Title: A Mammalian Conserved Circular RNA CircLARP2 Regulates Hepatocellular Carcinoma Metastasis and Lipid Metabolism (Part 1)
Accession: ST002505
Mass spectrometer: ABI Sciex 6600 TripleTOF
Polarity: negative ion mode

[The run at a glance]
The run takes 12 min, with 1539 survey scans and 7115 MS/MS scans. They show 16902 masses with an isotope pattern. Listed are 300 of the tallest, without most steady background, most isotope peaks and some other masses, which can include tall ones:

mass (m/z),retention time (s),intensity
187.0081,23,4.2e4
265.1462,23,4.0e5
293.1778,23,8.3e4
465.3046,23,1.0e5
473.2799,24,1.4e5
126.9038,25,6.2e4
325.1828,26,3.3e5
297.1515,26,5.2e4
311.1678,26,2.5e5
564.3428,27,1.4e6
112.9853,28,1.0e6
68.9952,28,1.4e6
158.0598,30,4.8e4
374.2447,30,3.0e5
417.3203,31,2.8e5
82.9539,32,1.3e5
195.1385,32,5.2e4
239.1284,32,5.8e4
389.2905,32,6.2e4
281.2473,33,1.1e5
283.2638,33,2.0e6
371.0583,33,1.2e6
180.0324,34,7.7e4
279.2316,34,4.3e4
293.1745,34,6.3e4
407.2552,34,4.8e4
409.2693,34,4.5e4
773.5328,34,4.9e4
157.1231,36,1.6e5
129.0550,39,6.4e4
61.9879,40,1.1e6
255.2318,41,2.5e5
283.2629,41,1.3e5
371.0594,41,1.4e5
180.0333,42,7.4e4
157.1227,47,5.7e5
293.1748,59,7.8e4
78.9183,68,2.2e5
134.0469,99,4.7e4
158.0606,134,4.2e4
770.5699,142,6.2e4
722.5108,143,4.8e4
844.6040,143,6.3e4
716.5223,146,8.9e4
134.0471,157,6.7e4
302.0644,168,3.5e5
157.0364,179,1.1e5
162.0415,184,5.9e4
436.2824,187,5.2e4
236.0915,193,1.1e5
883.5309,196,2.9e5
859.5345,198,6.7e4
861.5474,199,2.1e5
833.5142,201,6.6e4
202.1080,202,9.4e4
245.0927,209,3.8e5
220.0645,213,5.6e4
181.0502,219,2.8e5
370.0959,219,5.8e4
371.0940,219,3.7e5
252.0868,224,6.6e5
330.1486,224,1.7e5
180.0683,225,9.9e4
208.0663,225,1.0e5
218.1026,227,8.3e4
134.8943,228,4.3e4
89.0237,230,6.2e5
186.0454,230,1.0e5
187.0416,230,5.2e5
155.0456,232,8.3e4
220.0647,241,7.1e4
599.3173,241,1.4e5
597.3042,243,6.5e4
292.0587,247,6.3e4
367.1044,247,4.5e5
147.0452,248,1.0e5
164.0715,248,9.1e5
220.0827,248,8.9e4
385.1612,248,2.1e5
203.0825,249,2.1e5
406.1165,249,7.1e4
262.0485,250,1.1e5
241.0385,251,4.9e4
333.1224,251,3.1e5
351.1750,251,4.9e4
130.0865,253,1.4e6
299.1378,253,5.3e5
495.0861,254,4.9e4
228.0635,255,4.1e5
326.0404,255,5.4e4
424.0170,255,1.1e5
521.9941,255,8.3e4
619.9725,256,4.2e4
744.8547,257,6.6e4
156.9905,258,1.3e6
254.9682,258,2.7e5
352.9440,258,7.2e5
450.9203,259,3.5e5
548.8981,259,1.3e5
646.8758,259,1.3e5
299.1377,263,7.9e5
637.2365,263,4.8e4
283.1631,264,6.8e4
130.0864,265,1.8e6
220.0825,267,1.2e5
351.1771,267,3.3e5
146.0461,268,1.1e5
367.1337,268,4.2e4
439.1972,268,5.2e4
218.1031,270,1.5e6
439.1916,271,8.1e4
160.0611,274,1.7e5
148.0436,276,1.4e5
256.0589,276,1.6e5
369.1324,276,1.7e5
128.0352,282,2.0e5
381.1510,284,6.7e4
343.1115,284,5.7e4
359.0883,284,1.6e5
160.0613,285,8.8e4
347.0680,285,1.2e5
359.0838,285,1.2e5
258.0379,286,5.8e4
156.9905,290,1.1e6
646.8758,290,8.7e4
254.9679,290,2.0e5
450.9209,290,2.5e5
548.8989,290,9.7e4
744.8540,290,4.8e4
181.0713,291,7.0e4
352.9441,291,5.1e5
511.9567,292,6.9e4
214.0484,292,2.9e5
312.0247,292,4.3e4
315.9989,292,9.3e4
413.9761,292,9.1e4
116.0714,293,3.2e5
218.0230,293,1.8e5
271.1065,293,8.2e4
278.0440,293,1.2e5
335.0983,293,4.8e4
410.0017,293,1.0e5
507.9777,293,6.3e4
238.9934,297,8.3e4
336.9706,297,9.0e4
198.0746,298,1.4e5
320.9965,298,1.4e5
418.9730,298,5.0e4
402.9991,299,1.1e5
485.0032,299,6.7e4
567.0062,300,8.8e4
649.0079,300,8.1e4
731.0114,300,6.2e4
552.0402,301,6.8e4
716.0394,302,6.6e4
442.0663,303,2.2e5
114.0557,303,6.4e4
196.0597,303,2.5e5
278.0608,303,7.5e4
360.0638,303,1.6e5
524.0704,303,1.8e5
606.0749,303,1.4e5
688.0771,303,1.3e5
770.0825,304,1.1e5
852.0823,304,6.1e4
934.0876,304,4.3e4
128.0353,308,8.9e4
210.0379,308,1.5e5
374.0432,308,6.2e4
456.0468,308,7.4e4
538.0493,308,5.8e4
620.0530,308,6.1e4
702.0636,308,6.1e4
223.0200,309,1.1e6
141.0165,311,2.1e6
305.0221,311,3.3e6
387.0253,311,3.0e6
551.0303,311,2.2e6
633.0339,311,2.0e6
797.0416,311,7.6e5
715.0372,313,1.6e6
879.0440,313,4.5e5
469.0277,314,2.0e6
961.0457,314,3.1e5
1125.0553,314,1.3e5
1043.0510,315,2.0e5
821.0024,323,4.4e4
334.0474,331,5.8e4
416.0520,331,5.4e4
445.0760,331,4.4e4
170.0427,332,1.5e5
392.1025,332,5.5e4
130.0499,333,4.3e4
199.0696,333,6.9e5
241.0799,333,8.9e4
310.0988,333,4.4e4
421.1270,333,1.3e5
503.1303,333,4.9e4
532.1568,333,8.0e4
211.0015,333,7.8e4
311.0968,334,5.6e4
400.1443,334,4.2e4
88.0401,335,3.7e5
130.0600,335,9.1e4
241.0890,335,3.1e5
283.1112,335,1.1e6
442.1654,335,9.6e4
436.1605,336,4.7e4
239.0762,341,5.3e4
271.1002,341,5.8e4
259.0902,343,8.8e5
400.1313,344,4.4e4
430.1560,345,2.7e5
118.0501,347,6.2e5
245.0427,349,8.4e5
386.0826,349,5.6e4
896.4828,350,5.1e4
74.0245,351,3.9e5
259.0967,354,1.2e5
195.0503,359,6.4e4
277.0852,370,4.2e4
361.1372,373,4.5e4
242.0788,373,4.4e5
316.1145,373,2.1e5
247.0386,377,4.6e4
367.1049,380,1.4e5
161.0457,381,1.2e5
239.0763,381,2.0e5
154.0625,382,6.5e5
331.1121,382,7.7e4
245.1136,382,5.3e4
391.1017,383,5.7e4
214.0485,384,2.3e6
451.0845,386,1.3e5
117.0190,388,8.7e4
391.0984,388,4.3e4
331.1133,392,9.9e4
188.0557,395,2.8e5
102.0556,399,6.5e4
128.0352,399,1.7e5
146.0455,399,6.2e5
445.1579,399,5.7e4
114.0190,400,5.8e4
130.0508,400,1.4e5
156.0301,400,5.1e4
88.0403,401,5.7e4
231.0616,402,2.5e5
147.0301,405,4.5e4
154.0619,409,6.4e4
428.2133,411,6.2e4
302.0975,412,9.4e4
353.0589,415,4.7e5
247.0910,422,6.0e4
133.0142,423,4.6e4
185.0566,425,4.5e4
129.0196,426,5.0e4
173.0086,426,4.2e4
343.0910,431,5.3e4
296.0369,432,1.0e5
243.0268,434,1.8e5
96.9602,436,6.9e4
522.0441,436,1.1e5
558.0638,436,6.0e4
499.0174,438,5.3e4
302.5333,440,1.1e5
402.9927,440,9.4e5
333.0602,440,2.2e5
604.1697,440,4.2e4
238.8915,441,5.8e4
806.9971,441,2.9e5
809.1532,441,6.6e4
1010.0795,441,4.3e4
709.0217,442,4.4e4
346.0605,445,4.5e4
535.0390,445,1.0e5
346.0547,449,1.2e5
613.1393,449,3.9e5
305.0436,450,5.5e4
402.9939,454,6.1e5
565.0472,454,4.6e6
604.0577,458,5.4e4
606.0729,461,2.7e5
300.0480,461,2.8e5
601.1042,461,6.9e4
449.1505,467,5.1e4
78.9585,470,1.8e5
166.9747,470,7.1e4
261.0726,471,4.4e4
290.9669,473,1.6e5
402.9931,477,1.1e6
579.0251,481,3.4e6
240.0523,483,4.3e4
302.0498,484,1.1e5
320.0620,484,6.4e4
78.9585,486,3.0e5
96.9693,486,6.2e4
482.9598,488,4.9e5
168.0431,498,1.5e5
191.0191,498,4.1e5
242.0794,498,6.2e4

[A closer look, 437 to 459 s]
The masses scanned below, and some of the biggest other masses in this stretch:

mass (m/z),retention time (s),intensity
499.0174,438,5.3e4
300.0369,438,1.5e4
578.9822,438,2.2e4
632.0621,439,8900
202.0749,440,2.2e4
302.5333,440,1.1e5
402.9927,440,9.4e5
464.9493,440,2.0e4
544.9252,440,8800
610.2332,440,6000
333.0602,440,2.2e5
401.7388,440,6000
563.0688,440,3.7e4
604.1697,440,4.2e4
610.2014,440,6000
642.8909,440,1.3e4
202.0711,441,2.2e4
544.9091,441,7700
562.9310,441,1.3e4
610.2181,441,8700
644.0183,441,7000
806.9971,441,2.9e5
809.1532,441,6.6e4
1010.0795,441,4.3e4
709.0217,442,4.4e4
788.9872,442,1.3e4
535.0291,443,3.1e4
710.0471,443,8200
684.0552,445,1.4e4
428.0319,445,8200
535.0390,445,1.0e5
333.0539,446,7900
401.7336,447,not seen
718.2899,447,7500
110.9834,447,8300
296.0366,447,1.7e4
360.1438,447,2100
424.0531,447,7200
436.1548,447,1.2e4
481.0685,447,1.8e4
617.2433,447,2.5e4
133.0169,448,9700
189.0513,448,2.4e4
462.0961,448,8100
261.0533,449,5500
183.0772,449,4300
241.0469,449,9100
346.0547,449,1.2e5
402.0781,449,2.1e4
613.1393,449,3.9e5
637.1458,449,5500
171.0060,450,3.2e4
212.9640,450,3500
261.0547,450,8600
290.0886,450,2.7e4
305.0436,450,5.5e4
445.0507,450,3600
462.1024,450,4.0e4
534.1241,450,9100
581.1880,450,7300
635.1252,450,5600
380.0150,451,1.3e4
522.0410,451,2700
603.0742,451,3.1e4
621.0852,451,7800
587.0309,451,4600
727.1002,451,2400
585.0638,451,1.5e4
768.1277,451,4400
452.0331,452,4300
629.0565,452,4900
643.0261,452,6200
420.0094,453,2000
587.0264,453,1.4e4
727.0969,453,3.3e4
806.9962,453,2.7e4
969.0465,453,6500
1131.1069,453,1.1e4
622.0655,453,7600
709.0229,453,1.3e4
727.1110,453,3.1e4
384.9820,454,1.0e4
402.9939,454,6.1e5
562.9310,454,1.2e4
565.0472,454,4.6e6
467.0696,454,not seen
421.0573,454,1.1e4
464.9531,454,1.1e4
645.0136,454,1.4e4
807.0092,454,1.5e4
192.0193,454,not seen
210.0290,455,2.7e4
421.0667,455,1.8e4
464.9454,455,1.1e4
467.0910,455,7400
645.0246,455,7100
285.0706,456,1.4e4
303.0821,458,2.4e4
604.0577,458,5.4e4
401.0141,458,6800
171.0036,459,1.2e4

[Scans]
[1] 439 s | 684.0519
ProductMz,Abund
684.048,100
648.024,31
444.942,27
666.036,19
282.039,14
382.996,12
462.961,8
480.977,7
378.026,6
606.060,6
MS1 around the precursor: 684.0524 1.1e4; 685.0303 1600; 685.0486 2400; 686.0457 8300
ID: Precursor loses C8H13NO5 to 480.977.

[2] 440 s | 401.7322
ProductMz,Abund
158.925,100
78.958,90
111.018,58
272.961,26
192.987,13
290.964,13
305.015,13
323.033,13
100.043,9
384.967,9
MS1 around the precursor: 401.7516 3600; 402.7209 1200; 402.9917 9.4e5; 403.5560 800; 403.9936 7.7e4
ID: Likely inorganic or metal-containing ion. Confidence 0.80.

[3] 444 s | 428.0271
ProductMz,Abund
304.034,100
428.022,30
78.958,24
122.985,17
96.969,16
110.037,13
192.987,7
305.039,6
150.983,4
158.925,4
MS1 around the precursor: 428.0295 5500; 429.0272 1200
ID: Ion C11H16N3O11P2-, likely [M-H]- of C11H17N3O11P2; structure open. Confidence 0.94.
Fragment ions: 428.022 C11H16N3O11P2- (precursor) | 122.985 C2H4O4P- | 96.969 H2O4P- | 78.958 O3P-
Chance of each structure for C11H17N3O11P2 [M-H]-: 22% C=COP(=O)(O)OP(=O)(O)OCC1OC(n2ccc(N)nc2=O)C(O)C1O (in silico) | 78% not listed

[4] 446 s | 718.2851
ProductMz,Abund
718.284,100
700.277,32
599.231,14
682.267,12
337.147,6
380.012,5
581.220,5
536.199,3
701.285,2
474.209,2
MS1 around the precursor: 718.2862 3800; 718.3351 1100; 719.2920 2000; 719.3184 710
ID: Precursor loses H2O to 700.277, 2 H2O to 682.267. Ranked ion formulas (unconfirmed): C32H49NO15P-, score 0.65. If right, neutral C32H50NO15P, [M-H]-.

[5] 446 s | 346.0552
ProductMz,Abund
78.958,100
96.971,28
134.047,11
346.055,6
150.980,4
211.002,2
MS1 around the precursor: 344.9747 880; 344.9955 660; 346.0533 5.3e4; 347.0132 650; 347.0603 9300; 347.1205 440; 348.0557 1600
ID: Level 2: adenosine 5'-monophosphate | C10H14N5O7P | [M-H]- | Nc1ncnc2c1ncn2C1OC(COP(=O)(O)O)C(O)C1O Alternative with the same formula: 3'-AMP (Nc1ncnc2c1ncn2C1OC(CO)C(OP(=O)(O)O)C1O). (Nucleosides, nucleotides, and analogues / Purine nucleotides).
Fragment ions: 346.055 C10H13N5O7P- (precursor) | 150.980 C3H4O5P- | 96.971 H2O4P- | 78.958 O3P-

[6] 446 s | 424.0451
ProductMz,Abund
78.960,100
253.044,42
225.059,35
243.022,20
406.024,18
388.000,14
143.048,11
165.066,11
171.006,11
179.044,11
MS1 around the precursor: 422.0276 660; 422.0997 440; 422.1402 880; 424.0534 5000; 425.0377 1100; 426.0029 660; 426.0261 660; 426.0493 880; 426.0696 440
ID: Unknown.

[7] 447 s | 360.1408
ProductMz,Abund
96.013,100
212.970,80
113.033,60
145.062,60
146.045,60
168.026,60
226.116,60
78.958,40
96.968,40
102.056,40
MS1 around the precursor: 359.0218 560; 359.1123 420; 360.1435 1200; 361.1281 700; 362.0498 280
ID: Small ions: 102.056 C4H8NO2-.

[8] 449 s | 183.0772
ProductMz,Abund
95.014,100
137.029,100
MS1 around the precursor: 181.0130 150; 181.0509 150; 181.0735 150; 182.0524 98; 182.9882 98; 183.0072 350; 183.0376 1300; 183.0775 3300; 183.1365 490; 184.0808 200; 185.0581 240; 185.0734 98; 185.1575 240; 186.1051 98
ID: Ion C8H11N2O3-, likely [M-H]- of C8H12N2O3; structure open. A better scan would help confirm this. Confidence 0.77.
Fragment ions: 95.014 C5H3O2- (C3H8N2O lost)

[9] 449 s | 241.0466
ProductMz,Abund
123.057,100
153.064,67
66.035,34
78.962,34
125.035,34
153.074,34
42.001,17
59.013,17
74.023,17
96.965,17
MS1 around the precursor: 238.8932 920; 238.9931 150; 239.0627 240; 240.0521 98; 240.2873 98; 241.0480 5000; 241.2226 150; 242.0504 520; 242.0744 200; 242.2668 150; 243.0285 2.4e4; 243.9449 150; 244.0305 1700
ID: Small ions: 66.035 C4H4N-, 59.013 C2H3O2-.

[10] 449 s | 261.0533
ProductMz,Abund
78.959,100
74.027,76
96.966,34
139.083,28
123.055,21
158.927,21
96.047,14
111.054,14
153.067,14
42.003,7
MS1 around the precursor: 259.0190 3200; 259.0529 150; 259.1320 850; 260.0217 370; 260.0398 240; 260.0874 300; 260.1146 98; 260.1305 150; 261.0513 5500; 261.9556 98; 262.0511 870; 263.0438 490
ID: Likely inorganic or metal-containing ion. A better scan would help confirm this. Confidence 0.78.

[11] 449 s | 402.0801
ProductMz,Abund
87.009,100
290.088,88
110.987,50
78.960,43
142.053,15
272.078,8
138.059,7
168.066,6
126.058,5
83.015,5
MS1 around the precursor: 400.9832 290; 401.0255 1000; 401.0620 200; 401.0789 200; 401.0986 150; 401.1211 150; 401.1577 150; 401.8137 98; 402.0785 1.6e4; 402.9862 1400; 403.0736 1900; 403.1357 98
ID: Ion formula probably C12H21NO12P-. Confidence 0.83. Class: Organooxygen compounds.
Fragment ions: 290.088 C11H16NO8- | 272.078 C11H14NO7- | 168.066 C8H10NO3- | 87.009 C3H3O3-

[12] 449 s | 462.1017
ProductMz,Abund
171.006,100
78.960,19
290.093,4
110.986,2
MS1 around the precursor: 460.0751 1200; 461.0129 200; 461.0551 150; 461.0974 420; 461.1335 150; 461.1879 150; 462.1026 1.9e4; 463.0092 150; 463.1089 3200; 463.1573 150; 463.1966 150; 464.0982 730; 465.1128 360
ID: Ion C14H25NO14P-, likely [M-H]- of C14H26NO14P; structure open. Confidence 0.86.
Fragment ions: 171.006 C3H8O6P-
Chance of each structure for C14H26NO14P [M-H]-: 17% CC(=O)NC1C(O)CC(OP(=O)(O)OCC(O)CO)(C(=O)O)OC1C(O)C(O)CO (in silico) | 83% not listed

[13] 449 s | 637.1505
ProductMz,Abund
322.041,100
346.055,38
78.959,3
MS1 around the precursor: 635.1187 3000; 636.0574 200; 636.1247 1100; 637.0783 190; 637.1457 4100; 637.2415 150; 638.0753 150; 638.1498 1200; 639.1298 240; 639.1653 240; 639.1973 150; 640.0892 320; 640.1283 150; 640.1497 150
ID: Ion C21H30N6O15P-, likely [M-H]- of C21H31N6O15P; structure open. Confidence 0.88. Class: Purine nucleotides. A better scan would help confirm this.
Chance of each structure for C21H31N6O15P [M-H]-: 14% CC(=O)NC1C(O)CC(OP(=O)(O)OCC2OC(n3cnc4c(N)ncnc43)C(O)C2O)(C(=O)O)OC1C(O)C(O)CO (in silico) | 86% not listed

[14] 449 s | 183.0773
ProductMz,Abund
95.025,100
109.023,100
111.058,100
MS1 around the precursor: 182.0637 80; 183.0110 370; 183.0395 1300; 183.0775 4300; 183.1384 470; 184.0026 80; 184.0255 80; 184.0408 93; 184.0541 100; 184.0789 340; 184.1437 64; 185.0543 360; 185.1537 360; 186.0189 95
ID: Ion C8H11N2O3-, likely [M-H]- of C8H12N2O3; structure open. Much of the strong signal is not assigned to this ion.

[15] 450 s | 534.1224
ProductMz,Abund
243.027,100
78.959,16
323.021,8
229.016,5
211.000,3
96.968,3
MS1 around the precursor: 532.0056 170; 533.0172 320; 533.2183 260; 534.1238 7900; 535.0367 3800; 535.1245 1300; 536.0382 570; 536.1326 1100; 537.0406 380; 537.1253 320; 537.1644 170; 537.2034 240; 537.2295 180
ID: Ion C17H29NO16P-, likely [M-H]- of C17H30NO16P; structure open. Confidence 0.83.
Fragment ions: 243.027 C6H12O8P- | 78.959 O3P-
Chance of each structure for C17H30NO16P [M-H]-: 48% COC1OC(COP(=O)(O)OC2(C(=O)O)CC(O)C(NC(C)=O)C(C(O)C(O)CO)O2)C(O)C1O | 4% CC(=O)NC1C(O)CC(OP(=O)(O)OC2OC(C)C(O)C(O)C2O)(C(=O)O)OC1C(O)C(O)CO (in silico) | 48% not listed

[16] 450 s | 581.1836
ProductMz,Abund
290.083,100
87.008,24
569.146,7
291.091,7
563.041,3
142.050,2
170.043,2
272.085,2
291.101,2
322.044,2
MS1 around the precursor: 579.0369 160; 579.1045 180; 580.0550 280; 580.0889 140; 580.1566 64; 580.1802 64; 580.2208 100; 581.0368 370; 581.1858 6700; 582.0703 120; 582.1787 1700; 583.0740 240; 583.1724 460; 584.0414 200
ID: Ion formula probably C22H33N2O16-. Confidence 0.69.
Fragment ions: 290.083 C18H12NO3- | 87.008 C3H3O3-
Chance of each structure: 6% CC(=O)NC1C(O)C=C(C(=O)O)OC1C(O)C(O)COC1(C(=O)O)CC(O)C(NC(C)=O)C(C(O)C(O)CO)O1 as [M-H]- (in silico) | 5% CC(=O)NC1C2CC(O)(OC1C(O)C(O)CO)C(=O)O2 as [2M-H]- | 5% 5-N-Acetyl-2-deoxy-2,3-didehydro-neuraminic acid, CC(=O)NC1C(O)C=C(C(=O)O)OC1C(O)C(O)CO as [2M-H]- | 5% CC(=O)NC1C(O)CC2(OC(C(O)C3OC(O)(C(=O)O)CC(O)C3N=C(C)O)COC2=O)OC1C(O)C(O)CO as [M-H]- | 5% CC(=O)NC1C(O)C=C(C(=O)O)OC1C(O)C(CO)OC1(C(=O)O)CC(O)C(NC(C)=O)C(C(O)C(O)CO)O1 as [M-H]- (in silico) | 74% not listed

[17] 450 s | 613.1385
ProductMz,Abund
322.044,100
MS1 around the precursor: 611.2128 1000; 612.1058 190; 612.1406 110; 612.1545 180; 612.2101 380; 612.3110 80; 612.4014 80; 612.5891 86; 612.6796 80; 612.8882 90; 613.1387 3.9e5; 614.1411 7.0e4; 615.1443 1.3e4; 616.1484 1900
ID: Likely CMP-N-acetyl-beta-neuraminate, CC(=O)NC1C(O)CC(OP(=O)(O)OCC2OC(n3ccc(N)nc3=O)C(O)C2O)(C(=O)O)OC1C(O)C(O)CO (C20H31N4O16P, [M-H]-). Confidence 0.75. Class: Pyrimidine nucleotides.
Chance of each structure for C20H31N4O16P [M-H]-: 75% CMP-N-acetyl-beta-neuraminate, CC(=O)NC1C(O)CC(OP(=O)(O)OCC2OC(n3ccc(N)nc3=O)C(O)C2O)(C(=O)O)OC1C(O)C(O)CO | 25% not listed

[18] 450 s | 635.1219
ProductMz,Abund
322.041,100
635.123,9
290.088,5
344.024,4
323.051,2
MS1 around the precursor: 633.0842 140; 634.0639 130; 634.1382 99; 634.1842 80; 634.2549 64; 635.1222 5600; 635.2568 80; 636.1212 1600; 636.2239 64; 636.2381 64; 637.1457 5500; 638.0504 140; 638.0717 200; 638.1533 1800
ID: Comes out with scan 17, and together they fit one molecule, C20H31N4O16P, as [M-H]- there and [M+Na-2H]- here. Tentatively CMP-N-acetyl-beta-neuraminate, CC(=O)NC1C(O)CC(OP(=O)(O)OCC2OC(n3ccc(N)nc3=O)C(O)C2O)(C(=O)O)OC1C(O)C(O)CO (C20H31N4O16P, [M+Na-2H]-). Confidence 0.70. Class: Pyrimidine nucleotides. This ion alone may not settle the call.

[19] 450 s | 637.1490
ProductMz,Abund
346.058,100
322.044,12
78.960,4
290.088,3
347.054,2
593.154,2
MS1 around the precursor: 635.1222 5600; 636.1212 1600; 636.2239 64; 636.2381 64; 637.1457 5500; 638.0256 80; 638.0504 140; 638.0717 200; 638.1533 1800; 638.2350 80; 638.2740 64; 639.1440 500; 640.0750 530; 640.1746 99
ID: Ion C21H30N6O15P-, likely [M-H]- of C21H31N6O15P; structure open. Confidence 0.94. Class: Purine nucleotides.
Chance of each structure for C21H31N6O15P [M-H]-: 17% CC(=O)NC1C(O)CC(OP(=O)(O)OCC2OC(n3cnc4c(N)ncnc43)C(O)C2O)(C(=O)O)OC1C(O)C(O)CO (in silico) | 83% not listed

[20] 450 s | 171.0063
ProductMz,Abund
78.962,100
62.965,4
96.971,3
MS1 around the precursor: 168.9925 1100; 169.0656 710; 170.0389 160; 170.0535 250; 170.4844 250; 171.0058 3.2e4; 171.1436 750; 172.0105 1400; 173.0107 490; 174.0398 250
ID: Elutes with scan 12, which has this ion among its fragments, so it may be a piece formed before the scan. Going by this scan only: Composition C3H8O6P-; not identified further. May be an in-source fragment. Much of the strong signal is not assigned to this ion.

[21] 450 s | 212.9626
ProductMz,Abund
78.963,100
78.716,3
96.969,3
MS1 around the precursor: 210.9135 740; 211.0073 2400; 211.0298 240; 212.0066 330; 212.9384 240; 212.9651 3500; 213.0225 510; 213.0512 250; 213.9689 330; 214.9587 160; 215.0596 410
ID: Likely inorganic or metal-containing ion. Confidence 0.80.

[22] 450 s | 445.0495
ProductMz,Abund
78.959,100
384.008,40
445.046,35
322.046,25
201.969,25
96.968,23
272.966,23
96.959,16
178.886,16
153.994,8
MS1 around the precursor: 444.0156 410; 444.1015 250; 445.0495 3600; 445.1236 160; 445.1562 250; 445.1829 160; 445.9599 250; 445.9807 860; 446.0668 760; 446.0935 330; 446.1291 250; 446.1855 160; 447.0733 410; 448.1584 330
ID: [M-H]- of C11H20N4O11P2; a weak lead is Cdp-ethanolamine, NCCOP(=O)(O)OP(=O)(O)OCC1OC(n2ccc(N)nc2=O)C(O)C1O or something close to it.

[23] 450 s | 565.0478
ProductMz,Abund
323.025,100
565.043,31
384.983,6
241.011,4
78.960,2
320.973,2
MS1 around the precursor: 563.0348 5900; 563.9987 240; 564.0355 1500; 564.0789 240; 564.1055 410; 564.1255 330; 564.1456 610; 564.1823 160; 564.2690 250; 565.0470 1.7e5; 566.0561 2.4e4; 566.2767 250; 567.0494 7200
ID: [M-H]-, C15H24N2O17P2, O=c1ccn(C2OC(COP(=O)(O)OP(=O)(O)OC3OC(CO)C(O)C(O)C3O)C(O)C2O)c(=O)[nH]1, Uridine diphosphate glucose [level 2] Regioisomers cannot be ruled out by MS2. (Nucleosides, nucleotides, and analogues / Pyrimidine nucleotides).
Fragment ions: 565.043 C15H23N2O17P2- (precursor) | 384.983 C9H11N2O11P2- | 78.960 O3P-

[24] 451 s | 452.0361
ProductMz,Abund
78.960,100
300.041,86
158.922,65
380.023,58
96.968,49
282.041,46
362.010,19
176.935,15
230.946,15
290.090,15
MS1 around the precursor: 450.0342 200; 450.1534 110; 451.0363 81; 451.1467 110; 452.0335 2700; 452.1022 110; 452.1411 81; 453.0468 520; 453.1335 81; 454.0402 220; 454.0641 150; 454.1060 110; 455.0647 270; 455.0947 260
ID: Likely inorganic or metal-containing ion. A better scan would help confirm this. Confidence 0.78.

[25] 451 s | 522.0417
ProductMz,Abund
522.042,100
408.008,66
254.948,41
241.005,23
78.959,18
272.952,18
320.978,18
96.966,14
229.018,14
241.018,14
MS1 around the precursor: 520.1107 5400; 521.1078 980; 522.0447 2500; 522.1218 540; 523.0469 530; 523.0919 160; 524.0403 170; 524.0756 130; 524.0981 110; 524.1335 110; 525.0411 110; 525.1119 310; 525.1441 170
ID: Composition C15H18N5O12P2-; not identified further. A better scan would help confirm this.

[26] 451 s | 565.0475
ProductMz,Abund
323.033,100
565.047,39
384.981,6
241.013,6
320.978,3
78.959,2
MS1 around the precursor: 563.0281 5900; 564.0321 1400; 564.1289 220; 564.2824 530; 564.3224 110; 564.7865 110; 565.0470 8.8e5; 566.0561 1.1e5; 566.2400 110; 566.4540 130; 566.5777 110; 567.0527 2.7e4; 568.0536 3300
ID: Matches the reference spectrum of Uridine diphosphate glucose. Formula C15H24N2O17P2, ion [M-H]-, structure O=c1ccn(C2OC(COP(=O)(O)OP(=O)(O)OC3OC(CO)C(O)C(O)C3O)C(O)C2O)c(=O)[nH]1. Isomers are not excluded. Compound class: Pyrimidine nucleotides.
Fragment ions: 565.047 C15H23N2O17P2- (precursor) | 78.959 O3P-

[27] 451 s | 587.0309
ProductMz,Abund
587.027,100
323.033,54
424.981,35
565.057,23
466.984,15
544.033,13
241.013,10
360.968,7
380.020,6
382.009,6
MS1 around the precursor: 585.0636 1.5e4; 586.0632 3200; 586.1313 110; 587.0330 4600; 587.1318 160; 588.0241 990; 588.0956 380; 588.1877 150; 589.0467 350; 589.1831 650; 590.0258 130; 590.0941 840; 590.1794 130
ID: [M+Na-2H]- of C15H24N2O17P2; probably Uridine diphosphate glucose, O=c1nc(O)ccn1C1OC(COP(=O)(O)OP(=O)(O)OC2OC(CO)C(O)C(O)C2O)C(O)C1O or a near isomer. Confidence 0.83. Class: Pyrimidine nucleotides. This ion alone may not settle the call.

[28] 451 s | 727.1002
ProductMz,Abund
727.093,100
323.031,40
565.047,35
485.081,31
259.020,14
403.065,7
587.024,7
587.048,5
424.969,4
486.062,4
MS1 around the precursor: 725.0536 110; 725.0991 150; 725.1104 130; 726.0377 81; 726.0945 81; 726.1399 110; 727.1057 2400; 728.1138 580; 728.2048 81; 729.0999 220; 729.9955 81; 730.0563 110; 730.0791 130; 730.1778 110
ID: Precursor loses C6H10O5 to 565.047. Ranked ion formulas (unconfirmed): C22H32O25P-, score 0.09.

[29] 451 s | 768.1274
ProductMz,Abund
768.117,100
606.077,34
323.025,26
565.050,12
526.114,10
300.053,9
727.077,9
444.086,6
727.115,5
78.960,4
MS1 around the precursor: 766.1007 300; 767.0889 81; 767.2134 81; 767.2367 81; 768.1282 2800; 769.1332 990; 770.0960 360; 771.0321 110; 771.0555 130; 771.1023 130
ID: Ion formula probably C23H36N3O22P2-. Confidence 0.59.
Fragment ions: 78.960 O3P-
Chance of each structure for C23H37N3O22P2 [M-H]-: 14% CC(=O)NC1C(OP(=O)(O)OP(=O)(O)OCC2OC(n3ccc(=O)[nH]c3=O)C(O)C2O)OC(CO)C(OC2OC(CO)C(O)C(O)C2O)C1O | 3% CC(=O)NC1C(OP(=O)(O)OP(=O)(O)OCC2OC(n3ccc(=O)[nH]c3=O)C(O)C2O)OC(CO)C(O)C1OC1OC(CO)C(O)C(O)C1O | 83% not listed

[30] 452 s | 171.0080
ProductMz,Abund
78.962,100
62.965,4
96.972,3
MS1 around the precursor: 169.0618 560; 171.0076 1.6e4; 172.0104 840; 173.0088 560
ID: Comes out with scan 12, whose fragments include this mass, so it may be a piece formed before the scan. Without that clue: Ion formula probably C10H3O3-. May be an in-source fragment. Much of the strong signal is not assigned to this ion.

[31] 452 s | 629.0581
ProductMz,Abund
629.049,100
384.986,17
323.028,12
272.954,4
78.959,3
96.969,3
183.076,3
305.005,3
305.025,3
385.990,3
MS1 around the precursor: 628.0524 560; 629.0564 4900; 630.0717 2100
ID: Ion formula probably C18H23N4O17P2-. A better scan would help confirm this. Confidence 0.72.
Fragment ions: 629.049 C18H23N4O17P2- (precursor) | 183.076 C8H11N2O3- | 96.969 H2O4P- | 78.959 O3P-
Chance of each structure for C18H24N4O17P2 [M-H]-: 24% O=c1ccn(C2OC(COP(=O)(O)OP(=O)(O)OCC3OC(n4ccc(=O)[nH]c4=O)C(O)C3O)C(O)C2O)c(=O)[nH]1 | 3% O=c1ccn(C2OC(COP(=O)(O)OC3C(O)C(CO)OC3n3ccc(=O)[nH]c3=O)C(OP(=O)(O)O)C2O)c(=O)[nH]1 | 73% not listed

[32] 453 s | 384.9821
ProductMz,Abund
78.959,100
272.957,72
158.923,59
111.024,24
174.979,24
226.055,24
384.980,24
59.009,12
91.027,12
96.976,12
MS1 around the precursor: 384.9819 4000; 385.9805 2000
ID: Ion C9H11N2O11P2-, likely [M-H]- of C9H12N2O11P2; structure open. Confidence 0.79.
Fragment ions: 384.980 C9H11N2O11P2- (precursor) | 174.979 C5H4O5P- | 78.959 O3P-
Chance of each structure for C9H12N2O11P2 [M-H]-: 34% O=C1CC(n2ccc(=O)[nH]c2=O)OC1COP(=O)(O)OP(=O)(O)O | 8% O=c1ccn(C2OC(COP(=O)(O)O)C3OP(=O)(O)OC32)c(=O)[nH]1 | 5% O=c1ccn(C2OC(COP(=O)(O)OP(=O)(O)O)=CC2O)c(=O)[nH]1 | 5% O=C1CC(COP(=O)(O)OP(=O)(O)O)OC1n1ccc(=O)[nH]c1=O (in silico) | 48% not listed

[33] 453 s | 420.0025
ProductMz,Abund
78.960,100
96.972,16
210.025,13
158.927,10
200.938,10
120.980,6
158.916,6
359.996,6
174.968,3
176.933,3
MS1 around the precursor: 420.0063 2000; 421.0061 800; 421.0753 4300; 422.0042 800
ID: Likely inorganic or metal-containing ion. Confidence 0.65.

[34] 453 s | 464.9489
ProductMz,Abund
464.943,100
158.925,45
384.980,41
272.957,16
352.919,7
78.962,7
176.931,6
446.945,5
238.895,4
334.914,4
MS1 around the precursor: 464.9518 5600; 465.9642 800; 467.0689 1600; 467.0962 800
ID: Likely inorganic or metal-containing ion. Confidence 0.80.

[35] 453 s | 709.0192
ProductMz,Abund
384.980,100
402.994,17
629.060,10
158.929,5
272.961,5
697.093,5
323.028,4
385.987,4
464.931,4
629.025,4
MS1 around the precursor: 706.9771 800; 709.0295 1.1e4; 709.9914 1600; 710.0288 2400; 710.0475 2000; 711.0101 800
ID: Ion C18H24N4O20P3-, likely [M-H]- of C18H25N4O20P3; structure open. Confidence 0.82. Class: Pyrimidine nucleotides.
Chance of each structure for C18H25N4O20P3 [M-H]-: 28% O=c1ccn(C2OC(COP(=O)(O)OP(=O)(O)OP(=O)(O)OCC3OC(n4ccc(=O)[nH]c4=O)C(O)C3O)C(O)C2O)c(=O)[nH]1 | 15% O=c1ccn(C2OC(COP(=O)(O)OC3C(COP(=O)(O)O)OC(n4ccc(=O)[nH]c4=O)C3O)C(OP(=O)(O)O)C2O)c(=O)[nH]1 | 10% O=c1ccn(C2OC(COP(=O)(OCC3OC(n4ccc(=O)[nH]c4=O)C(O)C3O)OP(=O)(O)OP(=O)(O)O)C(O)C2O)c(=O)[nH]1 | 6% O=c1ccn(C2OC(COP(=O)(O)OC3C(CO)OC(n4ccc(=O)[nH]c4=O)C3OP(=O)(O)OP(=O)(O)O)C(O)C2O)c(=O)[nH]1 | 4% O=c1ccn(C2OC(COP(=O)(O)OP(=O)(O)OC3C(COP(=O)(O)O)OC(n4ccc(=O)[nH]c4=O)C3O)C(O)C2O)c(=O)[nH]1 (in silico) | 37% not listed

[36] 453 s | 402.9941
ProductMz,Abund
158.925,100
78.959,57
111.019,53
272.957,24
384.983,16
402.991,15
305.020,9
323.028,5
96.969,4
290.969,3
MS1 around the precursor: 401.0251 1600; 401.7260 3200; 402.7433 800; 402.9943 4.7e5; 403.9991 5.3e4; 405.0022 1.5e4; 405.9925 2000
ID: C9H14N2O12P2, seen as [M-H]-. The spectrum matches Uridine 5'-diphosphate, n1(C2OC(COP(=O)(O)OP(=O)(O)O)C(O)C2O)ccc(=O)[nH]c1=O (MSI level 2). Class: Pyrimidine nucleotides.
Fragment ions: 402.991 C9H13N2O12P2- (precursor) | 384.983 C9H11N2O11P2- (H2O lost) | 323.028 C9H12N2O9P- from *OP(=O)(O)OCC1OC(n2ccc(=O)[nH]c2=O)C(O)C1O | 305.020 C9H10N2O8P- from *P(=O)(O)OCC1OC(n2ccc(=O)[nH]c2=O)C(O)C1O | 290.969 C5H9O10P2- from *C1OC(COP(=O)(O)OP(=O)(O)O)C(O)C1O | 111.019 C4H3N2O2- from *n1ccc(=O)[nH]c1=O | 96.969 H2O4P- dihydrogen phosphate | 78.959 O3P- metaphosphate

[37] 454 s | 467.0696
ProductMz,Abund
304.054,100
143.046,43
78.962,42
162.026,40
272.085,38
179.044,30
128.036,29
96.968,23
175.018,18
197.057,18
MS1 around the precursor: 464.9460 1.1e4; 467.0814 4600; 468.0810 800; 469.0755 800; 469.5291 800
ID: Ion formula probably C15H20N2O13P-. This ion alone may not settle the call. Confidence 0.68.
Fragment ions: 197.057 C8H9N2O4- | 143.046 C5H7N2O3- | 128.036 C5H6NO3-

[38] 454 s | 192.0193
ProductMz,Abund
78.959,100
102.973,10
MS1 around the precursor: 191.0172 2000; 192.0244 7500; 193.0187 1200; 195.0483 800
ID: Ion C4H7N3O4P-, likely [M-H]- of C4H8N3O4P; structure open. Confidence 0.97.
Fragment ions: 78.959 O3P-
Chance of each structure for C4H8N3O4P [M-H]-: 21% Phosphocreatinine, CN1CC(=O)NC1=NP(=O)(O)O | 79% not listed

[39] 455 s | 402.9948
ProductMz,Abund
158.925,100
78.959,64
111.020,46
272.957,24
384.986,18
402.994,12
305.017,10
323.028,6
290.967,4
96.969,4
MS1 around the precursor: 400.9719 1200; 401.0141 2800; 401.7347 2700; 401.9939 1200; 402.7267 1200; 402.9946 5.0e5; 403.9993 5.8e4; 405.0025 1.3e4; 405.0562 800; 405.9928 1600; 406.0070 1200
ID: Uridine 5'-diphosphate, C9H14N2O12P2, [M-H]-, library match (level 2). SMILES O=c1ccn(C2OC(COP(=O)(O)OP(=O)(O)O)C(O)C2O)c(=O)[nH]1. Class: Pyrimidine nucleotides.
Fragment ions: 402.994 C9H13N2O12P2- (precursor) | 384.986 C9H11N2O11P2- (H2O lost) | 323.028 C9H12N2O9P- from *OP(=O)(O)OCC1OC(n2ccc(=O)[nH]c2=O)C(O)C1O | 305.017 C9H10N2O8P- from *P(=O)(O)OCC1OC(n2ccc(=O)[nH]c2=O)C(O)C1O | 111.020 C4H3N2O2- from *n1ccc(=O)[nH]c1=O | 96.969 H2O4P- dihydrogen phosphate | 78.959 O3P- metaphosphate

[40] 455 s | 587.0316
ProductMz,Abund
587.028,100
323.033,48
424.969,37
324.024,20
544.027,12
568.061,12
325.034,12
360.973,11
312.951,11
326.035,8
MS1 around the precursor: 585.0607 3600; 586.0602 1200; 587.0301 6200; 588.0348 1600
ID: Comes out with scan 23, and together they fit one molecule, C15H24N2O17P2, as [M-H]- there and [M+Na-2H]- here. [M+Na-2H]- of C15H24N2O17P2; probably Uridine diphosphate glucose, O=c1nc(O)ccn1C1OC(COP(=O)(O)OP(=O)(O)OC2OC(CO)C(O)C(O)C2O)C(O)C1O or a near isomer. Confidence 0.83. Class: Pyrimidine nucleotides. This ion alone may not settle the call.
Fragment ions: 587.028 C15H22N2NaO17P2- (precursor) | 544.027 C14H21NNaO16P2- (HNCO lost)

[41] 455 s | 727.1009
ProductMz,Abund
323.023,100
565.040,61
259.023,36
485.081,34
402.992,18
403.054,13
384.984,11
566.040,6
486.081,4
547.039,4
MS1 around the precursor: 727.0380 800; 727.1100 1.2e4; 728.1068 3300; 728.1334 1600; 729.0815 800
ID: [M-H]- of C21H34N2O22P2; a weak lead is O=c1ccn(C2OC(COP(=O)(O)OP(=O)(O)OC3OC(CO)C(OC4OC(CO)C(O)C(O)C4O)C(O)C3O)C(O)C2O)c(=O)[nH]1 or something close to it. A better scan would help confirm this. Confidence 0.52.
Chance of each structure for C21H34N2O22P2 [M-H]-: 28% O=c1ccn(C2OC(COP(=O)(O)OP(=O)(O)OC3OC(CO)C(OC4OC(CO)C(O)C(O)C4O)C(O)C3O)C(O)C2O)c(=O)[nH]1 | 3% O=c1ccn(C2OC(COP(=O)(OC3OC(CO)C(O)C(O)C3O)OP(=O)(O)OC3OC(CO)C(O)C(O)C3O)C(O)C2O)c(=O)[nH]1 (in silico) | 3% O=c1nc(OC2OC(CO)C(O)C(O)C2O)ccn1C1OC(COP(=O)(O)OP(=O)(O)OC2OC(CO)C(O)C(O)C2O)C(O)C1O (in silico) | 66% not listed

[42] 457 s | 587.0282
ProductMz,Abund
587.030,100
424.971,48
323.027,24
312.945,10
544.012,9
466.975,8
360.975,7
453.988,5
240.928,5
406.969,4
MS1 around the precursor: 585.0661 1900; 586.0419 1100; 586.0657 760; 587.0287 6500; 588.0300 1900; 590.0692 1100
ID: Comes out with scan 23, and together they fit one molecule, C15H24N2O17P2, as [M-H]- there and [M+Na-2H]- here. [M+Na-2H]- of C15H24N2O17P2; probably Uridine diphosphate glucose, O=c1nc(O)ccn1C1OC(COP(=O)(O)OP(=O)(O)OC2OC(CO)C(O)C(O)C2O)C(O)C1O or a near isomer. Confidence 0.83. Class: Pyrimidine nucleotides. This ion alone may not settle the call.
Fragment ions: 587.030 C15H22N2NaO17P2- (precursor) | 240.928 C2H4NaO8P2-

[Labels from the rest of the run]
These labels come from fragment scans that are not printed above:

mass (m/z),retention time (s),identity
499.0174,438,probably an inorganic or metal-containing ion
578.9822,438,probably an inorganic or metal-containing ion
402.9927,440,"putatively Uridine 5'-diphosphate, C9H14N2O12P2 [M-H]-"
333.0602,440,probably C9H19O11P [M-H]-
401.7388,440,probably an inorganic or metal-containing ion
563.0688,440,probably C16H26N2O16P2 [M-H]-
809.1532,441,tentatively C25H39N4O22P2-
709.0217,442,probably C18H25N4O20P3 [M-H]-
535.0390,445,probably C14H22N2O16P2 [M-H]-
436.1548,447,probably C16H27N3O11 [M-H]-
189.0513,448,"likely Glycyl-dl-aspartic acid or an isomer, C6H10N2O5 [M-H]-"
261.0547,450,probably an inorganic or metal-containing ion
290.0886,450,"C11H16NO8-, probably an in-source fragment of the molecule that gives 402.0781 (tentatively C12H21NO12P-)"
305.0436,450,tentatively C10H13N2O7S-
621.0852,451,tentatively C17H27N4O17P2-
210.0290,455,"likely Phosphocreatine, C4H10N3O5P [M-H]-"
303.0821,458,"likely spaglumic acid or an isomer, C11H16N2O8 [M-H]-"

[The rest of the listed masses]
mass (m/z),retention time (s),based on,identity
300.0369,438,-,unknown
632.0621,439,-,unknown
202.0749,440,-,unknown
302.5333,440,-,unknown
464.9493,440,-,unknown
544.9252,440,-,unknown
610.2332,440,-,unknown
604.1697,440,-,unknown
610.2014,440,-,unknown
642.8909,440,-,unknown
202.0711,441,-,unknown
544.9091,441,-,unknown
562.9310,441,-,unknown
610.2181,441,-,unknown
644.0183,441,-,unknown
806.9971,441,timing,probably [2M-H]- of the molecule that gives 402.9927 (putatively Uridine 5'-diphosphate)
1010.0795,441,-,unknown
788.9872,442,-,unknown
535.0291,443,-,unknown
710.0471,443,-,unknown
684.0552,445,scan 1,unknown
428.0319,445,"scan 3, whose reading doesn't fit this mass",unknown
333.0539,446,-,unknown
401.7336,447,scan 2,"probably an inorganic or metal-containing ion (not in the survey scan, so doubtful)"
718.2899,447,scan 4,unknown
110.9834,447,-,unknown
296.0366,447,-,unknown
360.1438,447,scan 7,unknown
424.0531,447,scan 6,unknown
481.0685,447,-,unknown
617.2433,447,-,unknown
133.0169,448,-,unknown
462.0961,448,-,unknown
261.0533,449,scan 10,probably an inorganic or metal-containing ion
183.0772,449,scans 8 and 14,probably C8H12N2O3 [M-H]-
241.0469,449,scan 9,unknown
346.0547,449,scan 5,"putatively adenosine 5'-monophosphate or an isomer, C10H14N5O7P [M-H]-"
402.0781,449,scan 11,tentatively C12H21NO12P-
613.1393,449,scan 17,"likely CMP-N-acetyl-beta-neuraminate, C20H31N4O16P [M-H]-"
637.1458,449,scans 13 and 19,probably C21H31N6O15P [M-H]-
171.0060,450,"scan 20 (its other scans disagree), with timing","C3H8O6P-, probably an in-source fragment of the molecule that gives 462.1024 (C14H26NO14P)"
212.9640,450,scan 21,probably an inorganic or metal-containing ion
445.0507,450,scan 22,"tentatively Cdp-ethanolamine or an isomer, C11H20N4O11P2 [M-H]-"
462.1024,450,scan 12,probably C14H26NO14P [M-H]-
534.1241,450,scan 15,probably C17H30NO16P [M-H]-
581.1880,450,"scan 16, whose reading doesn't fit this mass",unknown
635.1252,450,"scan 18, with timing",probably [M+Na-2H]- of the molecule that gives 613.1393 (likely CMP-N-acetyl-beta-neuraminate)
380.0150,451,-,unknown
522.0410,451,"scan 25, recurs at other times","probably C15H18N5O12P2- (perhaps background, or a peak's tail)"
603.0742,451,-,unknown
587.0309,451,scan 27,"likely Uridine diphosphate glucose or an isomer, C15H24N2O17P2 [M+Na-2H]-"
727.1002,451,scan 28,unknown
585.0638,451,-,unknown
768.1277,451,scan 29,tentatively C23H36N3O22P2-
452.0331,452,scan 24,probably an inorganic or metal-containing ion
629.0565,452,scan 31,tentatively C18H23N4O17P2-
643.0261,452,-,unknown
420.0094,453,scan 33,probably an inorganic or metal-containing ion
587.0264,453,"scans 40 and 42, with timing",probably [M+Na-2H]- of the molecule that gives 565.0472 (putatively Uridine diphosphate glucose or an isomer)
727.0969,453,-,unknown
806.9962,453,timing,probably [2M-H]- of the molecule that gives 402.9939 (putatively Uridine 5'-diphosphate)
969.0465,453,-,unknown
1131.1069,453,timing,probably [2M-H]- of the molecule that gives 565.0472 (putatively Uridine diphosphate glucose or an isomer)
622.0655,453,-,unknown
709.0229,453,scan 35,probably C18H25N4O20P3 [M-H]-
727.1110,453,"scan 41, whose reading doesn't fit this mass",unknown
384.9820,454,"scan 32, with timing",probably [M-H-H2O]- of the molecule that gives 402.9939 (putatively Uridine 5'-diphosphate)
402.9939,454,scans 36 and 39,"putatively Uridine 5'-diphosphate, C9H14N2O12P2 [M-H]-"
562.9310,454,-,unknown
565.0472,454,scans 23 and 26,"putatively Uridine diphosphate glucose or an isomer, C15H24N2O17P2 [M-H]-"
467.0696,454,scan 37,"tentatively C15H20N2O13P- (not in the survey scan, so doubtful)"
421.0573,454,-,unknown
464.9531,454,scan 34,probably an inorganic or metal-containing ion
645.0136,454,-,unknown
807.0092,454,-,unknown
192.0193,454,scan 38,"probably C4H8N3O4P [M-H]- (not in the survey scan, so doubtful)"
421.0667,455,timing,probably [2M-H]- of the molecule that gives 210.0290 (likely Phosphocreatine)
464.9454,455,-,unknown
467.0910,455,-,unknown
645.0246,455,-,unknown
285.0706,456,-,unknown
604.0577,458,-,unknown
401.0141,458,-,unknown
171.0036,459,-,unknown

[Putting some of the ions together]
- At 440 s, 2 masses probably come from one molecule, putatively Uridine 5'-diphosphate (C9H14N2O12P2): 402.9927 [M-H]- and 806.9971 [2M-H]-.
- At 449 s, 2 masses probably come from one molecule, likely CMP-N-acetyl-beta-neuraminate (C20H31N4O16P): 613.1393 [M-H]- and 635.1252 [M+Na-2H]-.
- At 450 s, 2 masses probably come from one molecule, C14H26NO14P: 462.1024 [M-H]- and 171.0060 fragment.
- At 454 s, 3 masses probably come from one molecule, putatively Uridine diphosphate glucose or an isomer (C15H24N2O17P2): 565.0472 [M-H]-, 587.0264 [M+Na-2H]- and 1131.1069 [2M-H]-.
- At 454 s, 3 masses probably come from one molecule, putatively Uridine 5'-diphosphate (C9H14N2O12P2): 402.9939 [M-H]-, 384.9820 [M-H-H2O]- and 806.9962 [2M-H]-.
- At 455 s, 2 masses probably come from one molecule, likely Phosphocreatine (C4H10N3O5P): 210.0290 [M-H]- and 421.0667 [2M-H]-.